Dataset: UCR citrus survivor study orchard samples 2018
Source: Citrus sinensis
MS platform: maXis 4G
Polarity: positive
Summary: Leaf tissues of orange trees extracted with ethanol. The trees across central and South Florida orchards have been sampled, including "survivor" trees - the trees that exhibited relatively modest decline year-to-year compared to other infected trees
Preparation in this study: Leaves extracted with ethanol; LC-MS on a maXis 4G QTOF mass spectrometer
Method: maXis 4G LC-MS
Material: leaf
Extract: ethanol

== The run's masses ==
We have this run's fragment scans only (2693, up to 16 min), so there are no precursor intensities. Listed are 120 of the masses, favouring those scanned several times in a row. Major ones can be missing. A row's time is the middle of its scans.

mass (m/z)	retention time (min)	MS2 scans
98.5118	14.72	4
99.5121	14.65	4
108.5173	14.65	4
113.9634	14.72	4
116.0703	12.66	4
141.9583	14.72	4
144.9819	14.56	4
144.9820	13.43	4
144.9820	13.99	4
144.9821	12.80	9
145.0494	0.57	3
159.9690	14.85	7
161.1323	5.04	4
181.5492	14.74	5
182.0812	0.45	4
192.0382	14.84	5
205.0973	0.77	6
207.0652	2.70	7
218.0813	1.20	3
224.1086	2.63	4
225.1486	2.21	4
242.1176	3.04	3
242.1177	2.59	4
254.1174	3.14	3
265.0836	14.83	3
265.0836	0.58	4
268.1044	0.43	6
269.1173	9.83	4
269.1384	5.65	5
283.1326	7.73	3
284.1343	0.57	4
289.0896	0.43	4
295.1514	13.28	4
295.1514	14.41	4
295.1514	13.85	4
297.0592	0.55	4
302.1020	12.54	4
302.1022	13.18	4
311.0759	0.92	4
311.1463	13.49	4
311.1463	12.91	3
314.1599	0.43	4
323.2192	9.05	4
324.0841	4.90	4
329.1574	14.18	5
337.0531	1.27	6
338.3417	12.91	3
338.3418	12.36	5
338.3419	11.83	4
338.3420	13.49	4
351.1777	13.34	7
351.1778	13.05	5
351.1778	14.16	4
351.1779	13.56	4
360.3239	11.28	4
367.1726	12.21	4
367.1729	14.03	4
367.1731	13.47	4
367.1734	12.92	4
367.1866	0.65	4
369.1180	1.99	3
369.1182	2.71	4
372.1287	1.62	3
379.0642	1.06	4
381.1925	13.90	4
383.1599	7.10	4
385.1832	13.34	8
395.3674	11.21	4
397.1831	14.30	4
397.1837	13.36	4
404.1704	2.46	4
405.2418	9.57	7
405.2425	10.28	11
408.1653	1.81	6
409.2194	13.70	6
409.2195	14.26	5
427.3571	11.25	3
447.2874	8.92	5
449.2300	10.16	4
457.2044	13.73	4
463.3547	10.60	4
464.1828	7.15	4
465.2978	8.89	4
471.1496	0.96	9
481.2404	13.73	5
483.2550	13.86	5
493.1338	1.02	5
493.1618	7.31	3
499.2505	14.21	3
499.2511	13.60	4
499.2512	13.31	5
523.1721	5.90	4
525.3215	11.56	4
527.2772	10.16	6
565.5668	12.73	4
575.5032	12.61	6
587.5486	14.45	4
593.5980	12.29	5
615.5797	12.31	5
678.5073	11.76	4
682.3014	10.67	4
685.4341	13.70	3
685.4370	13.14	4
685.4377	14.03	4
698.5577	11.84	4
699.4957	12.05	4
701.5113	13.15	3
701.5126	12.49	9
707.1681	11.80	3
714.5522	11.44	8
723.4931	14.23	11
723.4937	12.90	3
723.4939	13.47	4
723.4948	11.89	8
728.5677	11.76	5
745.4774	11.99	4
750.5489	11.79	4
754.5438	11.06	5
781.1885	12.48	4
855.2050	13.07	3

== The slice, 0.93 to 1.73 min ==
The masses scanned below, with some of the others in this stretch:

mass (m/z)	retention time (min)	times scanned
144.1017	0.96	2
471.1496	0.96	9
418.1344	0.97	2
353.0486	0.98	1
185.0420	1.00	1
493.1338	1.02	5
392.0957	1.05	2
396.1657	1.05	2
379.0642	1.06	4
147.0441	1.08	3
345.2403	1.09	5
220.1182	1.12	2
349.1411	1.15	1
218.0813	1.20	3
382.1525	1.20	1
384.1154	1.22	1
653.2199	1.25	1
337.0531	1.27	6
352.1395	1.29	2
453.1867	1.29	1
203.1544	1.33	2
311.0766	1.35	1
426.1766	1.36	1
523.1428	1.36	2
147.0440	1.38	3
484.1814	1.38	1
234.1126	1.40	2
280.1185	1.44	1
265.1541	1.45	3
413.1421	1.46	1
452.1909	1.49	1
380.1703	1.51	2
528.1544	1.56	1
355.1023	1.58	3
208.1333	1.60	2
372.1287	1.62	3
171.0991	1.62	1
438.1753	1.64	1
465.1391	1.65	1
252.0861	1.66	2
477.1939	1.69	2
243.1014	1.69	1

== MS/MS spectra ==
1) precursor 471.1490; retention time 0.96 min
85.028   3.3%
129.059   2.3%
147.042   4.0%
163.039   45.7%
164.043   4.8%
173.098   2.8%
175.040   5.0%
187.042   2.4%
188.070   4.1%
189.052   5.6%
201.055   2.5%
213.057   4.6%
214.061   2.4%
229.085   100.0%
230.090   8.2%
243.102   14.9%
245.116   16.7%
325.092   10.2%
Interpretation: Tentatively CC1OC(OCC2OC(Oc3ccc4ccc(=O)oc4c3)C(O)C(O)C2O)C(O)C(O)C1O or a related isomer (C21H26O12, [M+H]+).
Fragment ions:
  163.039: C9H7O3+
  229.085: C14H13O3+
  243.102: C15H15O3+
  245.116: C15H17O3+
  325.092: C15H17O8+

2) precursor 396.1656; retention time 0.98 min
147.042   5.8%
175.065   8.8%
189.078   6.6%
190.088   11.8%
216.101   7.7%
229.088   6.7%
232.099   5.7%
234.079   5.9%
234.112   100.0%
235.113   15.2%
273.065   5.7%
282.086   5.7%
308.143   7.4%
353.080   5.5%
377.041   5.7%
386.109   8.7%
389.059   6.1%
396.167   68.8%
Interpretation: Ion formula probably C19H26NO8+.
Fragment ions:
  216.101: C13H14NO2+
  234.112: C13H16NO3+
  396.167: C19H26NO8+ precursor

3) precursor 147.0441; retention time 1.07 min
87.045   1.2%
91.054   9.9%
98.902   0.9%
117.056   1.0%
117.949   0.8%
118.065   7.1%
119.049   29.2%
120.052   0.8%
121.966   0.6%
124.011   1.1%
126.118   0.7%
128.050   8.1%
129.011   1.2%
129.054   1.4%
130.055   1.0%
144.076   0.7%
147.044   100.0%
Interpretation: The ion is C9H7O2+. A better scan would help confirm this.
Fragment ions:
  91.054: C7H7+ (C2O2 lost)
  119.049: C8H7O+ (CO lost)
  147.044: C9H7O2+ precursor

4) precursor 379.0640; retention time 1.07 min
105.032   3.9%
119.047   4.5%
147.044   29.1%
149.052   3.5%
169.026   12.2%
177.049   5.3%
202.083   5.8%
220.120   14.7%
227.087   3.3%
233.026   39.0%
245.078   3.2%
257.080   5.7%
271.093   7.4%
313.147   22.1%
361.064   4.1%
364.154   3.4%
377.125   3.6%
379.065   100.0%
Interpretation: Ion formula probably C15H16NaO10+.
Candidates for C15H16O10 [M+Na]+, with the chance of each:
  22% Coumaroyl + C6H9O8, O=C(C=Cc1ccc(O)cc1)OC(C(=O)O)C(O)C(O)C(O)C(=O)O
  78% none of these
Fragment ions:
  105.032: C5H6NaO+
  119.047: C6H8NaO+
  147.044: C9H7O2+
  169.026: C9H6NaO2+
  233.026: C6H10NaO8+
  245.078: C12H14NaO4+
  379.065: C15H16NaO10+ precursor

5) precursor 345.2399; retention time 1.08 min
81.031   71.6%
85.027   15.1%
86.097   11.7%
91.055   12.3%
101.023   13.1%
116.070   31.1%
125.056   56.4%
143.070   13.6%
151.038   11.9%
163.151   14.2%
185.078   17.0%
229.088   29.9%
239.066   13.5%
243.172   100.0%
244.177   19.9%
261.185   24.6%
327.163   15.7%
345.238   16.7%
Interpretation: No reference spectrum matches. No formula scored well. Fragments with one fitting formula: 143.070 C7H11O3+, 116.070 C5H10NO2+, 101.023 C4H5O3+.

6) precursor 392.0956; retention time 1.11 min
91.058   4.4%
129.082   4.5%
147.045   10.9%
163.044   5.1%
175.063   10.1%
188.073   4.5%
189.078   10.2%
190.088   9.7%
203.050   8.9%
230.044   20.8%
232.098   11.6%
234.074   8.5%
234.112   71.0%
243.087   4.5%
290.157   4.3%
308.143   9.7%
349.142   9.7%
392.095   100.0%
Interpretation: Ion formula probably C16H19NNaO9+. A better scan would help confirm this.
Fragment ions:
  175.063: C10H9NO2+•
  189.078: C11H11NO2+•
  230.044: C12H8NO4+
  234.074: C10H13NNaO4+
  234.112: C13H16NO3+
  392.095: C16H19NNaO9+ precursor

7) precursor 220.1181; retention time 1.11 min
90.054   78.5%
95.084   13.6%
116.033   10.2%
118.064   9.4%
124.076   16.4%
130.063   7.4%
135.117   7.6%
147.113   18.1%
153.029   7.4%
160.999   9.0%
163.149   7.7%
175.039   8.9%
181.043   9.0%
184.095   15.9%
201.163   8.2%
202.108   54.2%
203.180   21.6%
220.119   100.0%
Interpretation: The ion is C9H18NO5+.

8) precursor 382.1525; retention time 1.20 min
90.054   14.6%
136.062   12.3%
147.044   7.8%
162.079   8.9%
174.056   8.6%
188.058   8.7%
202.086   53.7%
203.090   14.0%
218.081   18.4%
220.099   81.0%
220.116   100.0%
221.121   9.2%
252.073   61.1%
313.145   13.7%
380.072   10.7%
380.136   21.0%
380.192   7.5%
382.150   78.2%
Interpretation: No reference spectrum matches. No formula scored well. Precursor loses C6H10O5 to 220.099. Fragments with one fitting formula: 136.062 C5H6N5+.

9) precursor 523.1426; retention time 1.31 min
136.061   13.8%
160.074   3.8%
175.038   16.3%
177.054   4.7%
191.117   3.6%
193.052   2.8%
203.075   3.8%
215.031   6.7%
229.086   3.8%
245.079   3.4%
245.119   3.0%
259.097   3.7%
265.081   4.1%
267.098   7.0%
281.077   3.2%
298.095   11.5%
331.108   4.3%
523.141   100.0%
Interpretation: Ion formula probably C22H28NaO13+. A better scan would help confirm this.

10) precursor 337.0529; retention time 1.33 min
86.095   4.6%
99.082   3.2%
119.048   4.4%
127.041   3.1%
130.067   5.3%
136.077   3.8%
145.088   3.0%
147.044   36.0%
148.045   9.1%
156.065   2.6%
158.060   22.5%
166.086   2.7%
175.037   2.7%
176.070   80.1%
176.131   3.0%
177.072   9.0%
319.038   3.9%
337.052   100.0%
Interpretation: Ion formula probably C13H14NaO9+. Another ion of the same compound would help confirm this.

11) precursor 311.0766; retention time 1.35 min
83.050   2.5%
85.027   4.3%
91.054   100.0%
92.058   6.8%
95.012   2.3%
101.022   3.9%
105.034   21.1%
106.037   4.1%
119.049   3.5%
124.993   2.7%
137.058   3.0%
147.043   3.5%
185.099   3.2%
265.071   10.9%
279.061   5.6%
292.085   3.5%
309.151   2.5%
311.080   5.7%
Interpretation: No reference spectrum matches. Ranked ion formulas (unconfirmed): C15H11N4O4+, score 0.19. Precursor loses CH2O2 to 265.071. Fragments with one fitting formula: 91.054 C7H7+. Commonly read as 91.054 (benzyl or tropylium), though other structures fit.

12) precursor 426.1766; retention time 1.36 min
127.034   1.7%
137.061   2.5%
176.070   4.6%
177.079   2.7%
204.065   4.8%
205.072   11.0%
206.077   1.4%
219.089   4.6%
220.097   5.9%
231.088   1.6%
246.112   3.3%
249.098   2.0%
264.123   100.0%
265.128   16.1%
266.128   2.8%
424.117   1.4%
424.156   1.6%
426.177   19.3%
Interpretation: C20H28NO9+; most likely C20H27NO9 as [M+H]+. No structure assigned.
Fragment ions:
  176.070: C10H10NO2+
  204.065: C11H10NO3+
  205.072: C11H11NO3+•
  220.097: C12H14NO3+
  264.123: C14H18NO4+
  426.177: C20H28NO9+ precursor

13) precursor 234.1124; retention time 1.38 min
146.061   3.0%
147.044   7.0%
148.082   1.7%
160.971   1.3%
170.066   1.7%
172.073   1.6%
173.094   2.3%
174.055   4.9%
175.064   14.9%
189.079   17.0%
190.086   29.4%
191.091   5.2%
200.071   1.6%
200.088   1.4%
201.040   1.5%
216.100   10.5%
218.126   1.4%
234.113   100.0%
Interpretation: The ion is C13H16NO3+. A better scan would help confirm this.

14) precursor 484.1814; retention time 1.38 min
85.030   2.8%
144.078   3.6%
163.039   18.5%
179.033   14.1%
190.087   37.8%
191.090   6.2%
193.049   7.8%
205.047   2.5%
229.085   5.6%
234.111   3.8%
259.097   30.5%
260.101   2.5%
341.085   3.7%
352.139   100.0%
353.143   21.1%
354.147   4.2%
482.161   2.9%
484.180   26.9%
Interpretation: Ion formula probably C22H30NO11+. A better scan would help confirm this.
Fragment ions:
  163.039: C9H7O3+
  179.033: C9H7O4+
  190.087: C11H12NO2+
  193.049: C10H9O4+
  229.085: C14H13O3+
  259.097: C15H15O4+
  352.139: C17H22NO7+
  484.180: C22H30NO11+ precursor

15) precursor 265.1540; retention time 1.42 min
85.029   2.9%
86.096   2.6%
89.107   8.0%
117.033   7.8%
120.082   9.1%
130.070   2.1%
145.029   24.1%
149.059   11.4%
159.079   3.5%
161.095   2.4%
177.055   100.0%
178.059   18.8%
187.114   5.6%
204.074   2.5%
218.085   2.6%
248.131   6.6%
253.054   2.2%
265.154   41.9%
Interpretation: C14H21N2O3+; most likely C14H20N2O3 as [M+H]+. No structure assigned. A better scan would help confirm this.
Candidates for C14H20N2O3 [M+H]+, with the chance of each:
  26% Feruloylputrescine, COc1cc(C=CC(=O)NCCCCN)ccc1O
  8% COc1ccc(C=CC(=O)NCCCCN)cc1O
  66% none of these
Fragment ions:
  89.107: C4H13N2+
  117.033: C8H5O+
  120.082: C8H10N+
  145.029: C9H5O2+
  149.059: C9H9O2+
  177.055: C10H9O3+ (C4H12N2 lost)
  265.154: C14H21N2O3+ precursor

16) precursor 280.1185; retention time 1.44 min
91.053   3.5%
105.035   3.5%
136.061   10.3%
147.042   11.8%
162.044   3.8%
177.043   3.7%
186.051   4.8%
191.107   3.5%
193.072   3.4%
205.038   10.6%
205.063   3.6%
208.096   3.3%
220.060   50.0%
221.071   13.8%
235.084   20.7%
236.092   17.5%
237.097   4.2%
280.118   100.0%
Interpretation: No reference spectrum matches. Ranked ion formulas (unconfirmed): C14H18NO5+, score 0.57. If right, neutral C14H17NO5, [M+H]+. If C14H18NO5+: assigned ions: 236.092 C12H14NO4+, 220.060 C11H10NO4+, 208.096 C11H14NO3+, 191.107 C12H15O2+, 136.061 C4H10NO4+, 91.053 C7H7+.

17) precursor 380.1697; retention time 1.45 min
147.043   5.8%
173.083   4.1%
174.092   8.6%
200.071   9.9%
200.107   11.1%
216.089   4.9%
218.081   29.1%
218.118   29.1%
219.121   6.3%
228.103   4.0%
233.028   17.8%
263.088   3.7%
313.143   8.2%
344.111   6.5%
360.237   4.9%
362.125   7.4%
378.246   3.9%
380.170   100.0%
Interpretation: Ion formula probably C19H26NO7+.
Candidates for C19H25NO7 [M+H]+, with the chance of each:
  19% Bruceolline M, CC(C)(O)C(=O)Cc1cn(C2OC(CO)C(O)C(O)C2O)c2ccccc12
  81% none of these
Fragment ions:
  147.043: C9H7O2+
  173.083: C11H11NO+•
  174.092: C11H12NO+
  200.071: C12H10NO2+
  200.107: C13H14NO+
  218.081: C12H12NO3+
  218.118: C13H16NO2+
  380.170: C19H26NO7+ precursor

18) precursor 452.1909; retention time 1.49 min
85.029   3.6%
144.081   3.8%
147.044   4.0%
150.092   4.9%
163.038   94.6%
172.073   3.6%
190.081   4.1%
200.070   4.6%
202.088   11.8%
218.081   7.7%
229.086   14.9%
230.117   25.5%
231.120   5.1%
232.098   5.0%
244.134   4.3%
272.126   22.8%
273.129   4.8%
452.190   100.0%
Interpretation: C22H30NO9+; most likely C22H29NO9 as [M+H]+. No structure assigned. Class: Quinolines and derivatives. A better scan would help confirm this.
Fragment ions:
  144.081: C10H10N+
  147.044: C9H7O2+
  150.092: C9H12NO+
  163.038: C9H7O3+
  200.070: C12H10NO2+
  218.081: C12H12NO3+
  229.086: C14H13O3+
  230.117: C14H16NO2+
  272.126: C13H20O6+•
  452.190: C22H30NO9+ precursor

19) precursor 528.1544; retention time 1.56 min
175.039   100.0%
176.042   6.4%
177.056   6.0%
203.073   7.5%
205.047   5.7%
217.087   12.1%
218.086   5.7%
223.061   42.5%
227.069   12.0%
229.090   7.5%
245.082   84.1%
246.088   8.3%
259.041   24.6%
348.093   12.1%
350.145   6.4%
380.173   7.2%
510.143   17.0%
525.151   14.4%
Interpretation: C23H30NO11S+; most likely C23H29NO11S as [M+H]+. No structure assigned.
Candidates for C23H29NO11S [M+H]+, with the chance of each:
  16% CC1(C)Oc2ccc3ccc(=O)oc3c2C(SCC(N)C(=O)O)C1OC1OC(CO)C(O)C(O)C1O (in silico)
  84% none of these
Fragment ions:
  175.039: C10H7O3+
  217.087: C16H11N+•
  227.069: C14H11O3+
  229.090: C11H17O3S+
  259.041: C14H11O3S+
  348.093: C13H18NO10+
  350.145: C14H24NO9+
  510.143: C23H28NO10S+ (H2O lost)

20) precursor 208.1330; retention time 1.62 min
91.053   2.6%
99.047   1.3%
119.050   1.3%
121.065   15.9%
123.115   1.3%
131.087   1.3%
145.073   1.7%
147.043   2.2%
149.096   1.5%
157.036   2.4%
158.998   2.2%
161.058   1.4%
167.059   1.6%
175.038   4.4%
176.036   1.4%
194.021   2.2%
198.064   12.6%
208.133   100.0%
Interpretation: The ion is C12H18NO2+.

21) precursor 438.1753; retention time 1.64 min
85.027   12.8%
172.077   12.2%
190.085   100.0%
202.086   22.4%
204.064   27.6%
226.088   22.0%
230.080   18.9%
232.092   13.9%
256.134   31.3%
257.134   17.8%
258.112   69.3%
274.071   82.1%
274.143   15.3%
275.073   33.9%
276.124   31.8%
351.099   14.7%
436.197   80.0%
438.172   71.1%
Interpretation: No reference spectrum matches. No formula scored well. Precursor loses C6H12O6 to 258.112.

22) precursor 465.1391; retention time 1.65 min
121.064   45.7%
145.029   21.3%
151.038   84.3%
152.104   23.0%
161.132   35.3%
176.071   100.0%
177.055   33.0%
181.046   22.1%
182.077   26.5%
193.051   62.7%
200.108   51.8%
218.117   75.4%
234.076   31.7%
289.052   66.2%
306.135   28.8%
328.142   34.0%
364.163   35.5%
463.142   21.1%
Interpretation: The ion is C22H25O11+. A better scan would help confirm this.

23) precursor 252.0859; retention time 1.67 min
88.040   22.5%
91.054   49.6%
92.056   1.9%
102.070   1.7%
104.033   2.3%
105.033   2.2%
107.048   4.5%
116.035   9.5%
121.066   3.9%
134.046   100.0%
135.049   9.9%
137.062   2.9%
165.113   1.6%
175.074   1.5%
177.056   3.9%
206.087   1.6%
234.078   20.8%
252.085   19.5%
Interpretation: C12H14NO5+; most likely C12H13NO5 as [M+H]+. No structure assigned. A better scan would help confirm this.
Candidates for C12H13NO5 [M+H]+, with the chance of each:
  31% n-carboxyacetyl-d-phenylalanine, O=C(O)CC(=O)NC(Cc1ccccc1)C(=O)O
  69% none of these
Fragment ions:
  88.040: C3H6NO2+
  91.054: C7H7+
  116.035: C4H6NO3+
  134.046: C4H8NO4+
  252.085: C12H14NO5+ precursor

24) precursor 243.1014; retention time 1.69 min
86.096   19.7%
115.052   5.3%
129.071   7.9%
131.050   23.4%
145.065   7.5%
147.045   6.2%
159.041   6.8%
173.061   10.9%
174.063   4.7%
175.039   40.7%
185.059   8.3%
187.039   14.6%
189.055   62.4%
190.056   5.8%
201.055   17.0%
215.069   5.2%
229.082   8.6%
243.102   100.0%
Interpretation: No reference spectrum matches. No formula scored well. Precursor loses C3H6 to 201.055, C4H8 to 187.039, C5H8 to 175.039. Fragments with one fitting formula: 86.096 C5H12N+. Commonly read as 86.096 (leucine or isoleucine immonium), though other structures fit.

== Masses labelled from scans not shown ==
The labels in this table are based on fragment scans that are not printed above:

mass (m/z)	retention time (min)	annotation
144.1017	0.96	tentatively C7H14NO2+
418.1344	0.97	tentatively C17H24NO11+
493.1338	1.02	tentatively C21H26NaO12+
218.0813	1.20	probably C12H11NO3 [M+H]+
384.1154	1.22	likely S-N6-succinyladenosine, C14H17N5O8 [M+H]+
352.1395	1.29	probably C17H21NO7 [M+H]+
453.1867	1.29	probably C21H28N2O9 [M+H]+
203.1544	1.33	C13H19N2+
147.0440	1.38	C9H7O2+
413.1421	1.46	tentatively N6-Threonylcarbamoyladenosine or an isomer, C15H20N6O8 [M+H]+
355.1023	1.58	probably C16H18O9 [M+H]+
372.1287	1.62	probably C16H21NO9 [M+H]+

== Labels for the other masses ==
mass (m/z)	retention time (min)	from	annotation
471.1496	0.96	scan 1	tentatively CC1OC(OCC2OC(Oc3ccc4ccc(=O)oc4c3)C(O)C(O)C2O)C(O)C(O)C1O or an isomer, C21H26O12 [M+H]+
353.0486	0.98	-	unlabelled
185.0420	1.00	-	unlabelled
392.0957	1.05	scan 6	tentatively C16H19NNaO9+
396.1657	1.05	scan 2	tentatively C19H26NO8+
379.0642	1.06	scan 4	tentatively C15H16NaO10+
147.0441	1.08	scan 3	probably C9H7O2+
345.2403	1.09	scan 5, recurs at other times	unlabelled (perhaps background, or a peak's tail)
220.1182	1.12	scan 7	probably C9H18NO5+
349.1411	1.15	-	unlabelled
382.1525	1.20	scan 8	unlabelled
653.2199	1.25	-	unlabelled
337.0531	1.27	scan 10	tentatively C13H14NaO9+
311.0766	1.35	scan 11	unlabelled
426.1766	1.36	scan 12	probably C20H27NO9 [M+H]+
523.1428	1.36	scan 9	tentatively C22H28NaO13+
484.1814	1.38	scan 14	tentatively C22H30NO11+
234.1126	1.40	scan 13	probably C13H16NO3+
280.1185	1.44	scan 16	unlabelled
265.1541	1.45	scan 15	probably C14H20N2O3 [M+H]+
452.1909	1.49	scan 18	probably C22H29NO9 [M+H]+
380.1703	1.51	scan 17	tentatively C19H26NO7+
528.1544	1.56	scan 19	probably C23H29NO11S [M+H]+
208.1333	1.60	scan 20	probably C12H18NO2+
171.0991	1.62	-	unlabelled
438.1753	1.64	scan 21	unlabelled
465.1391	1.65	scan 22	probably C22H25O11+
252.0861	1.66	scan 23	probably C12H13NO5 [M+H]+
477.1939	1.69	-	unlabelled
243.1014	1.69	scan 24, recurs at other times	unlabelled (perhaps background, or a peak's tail)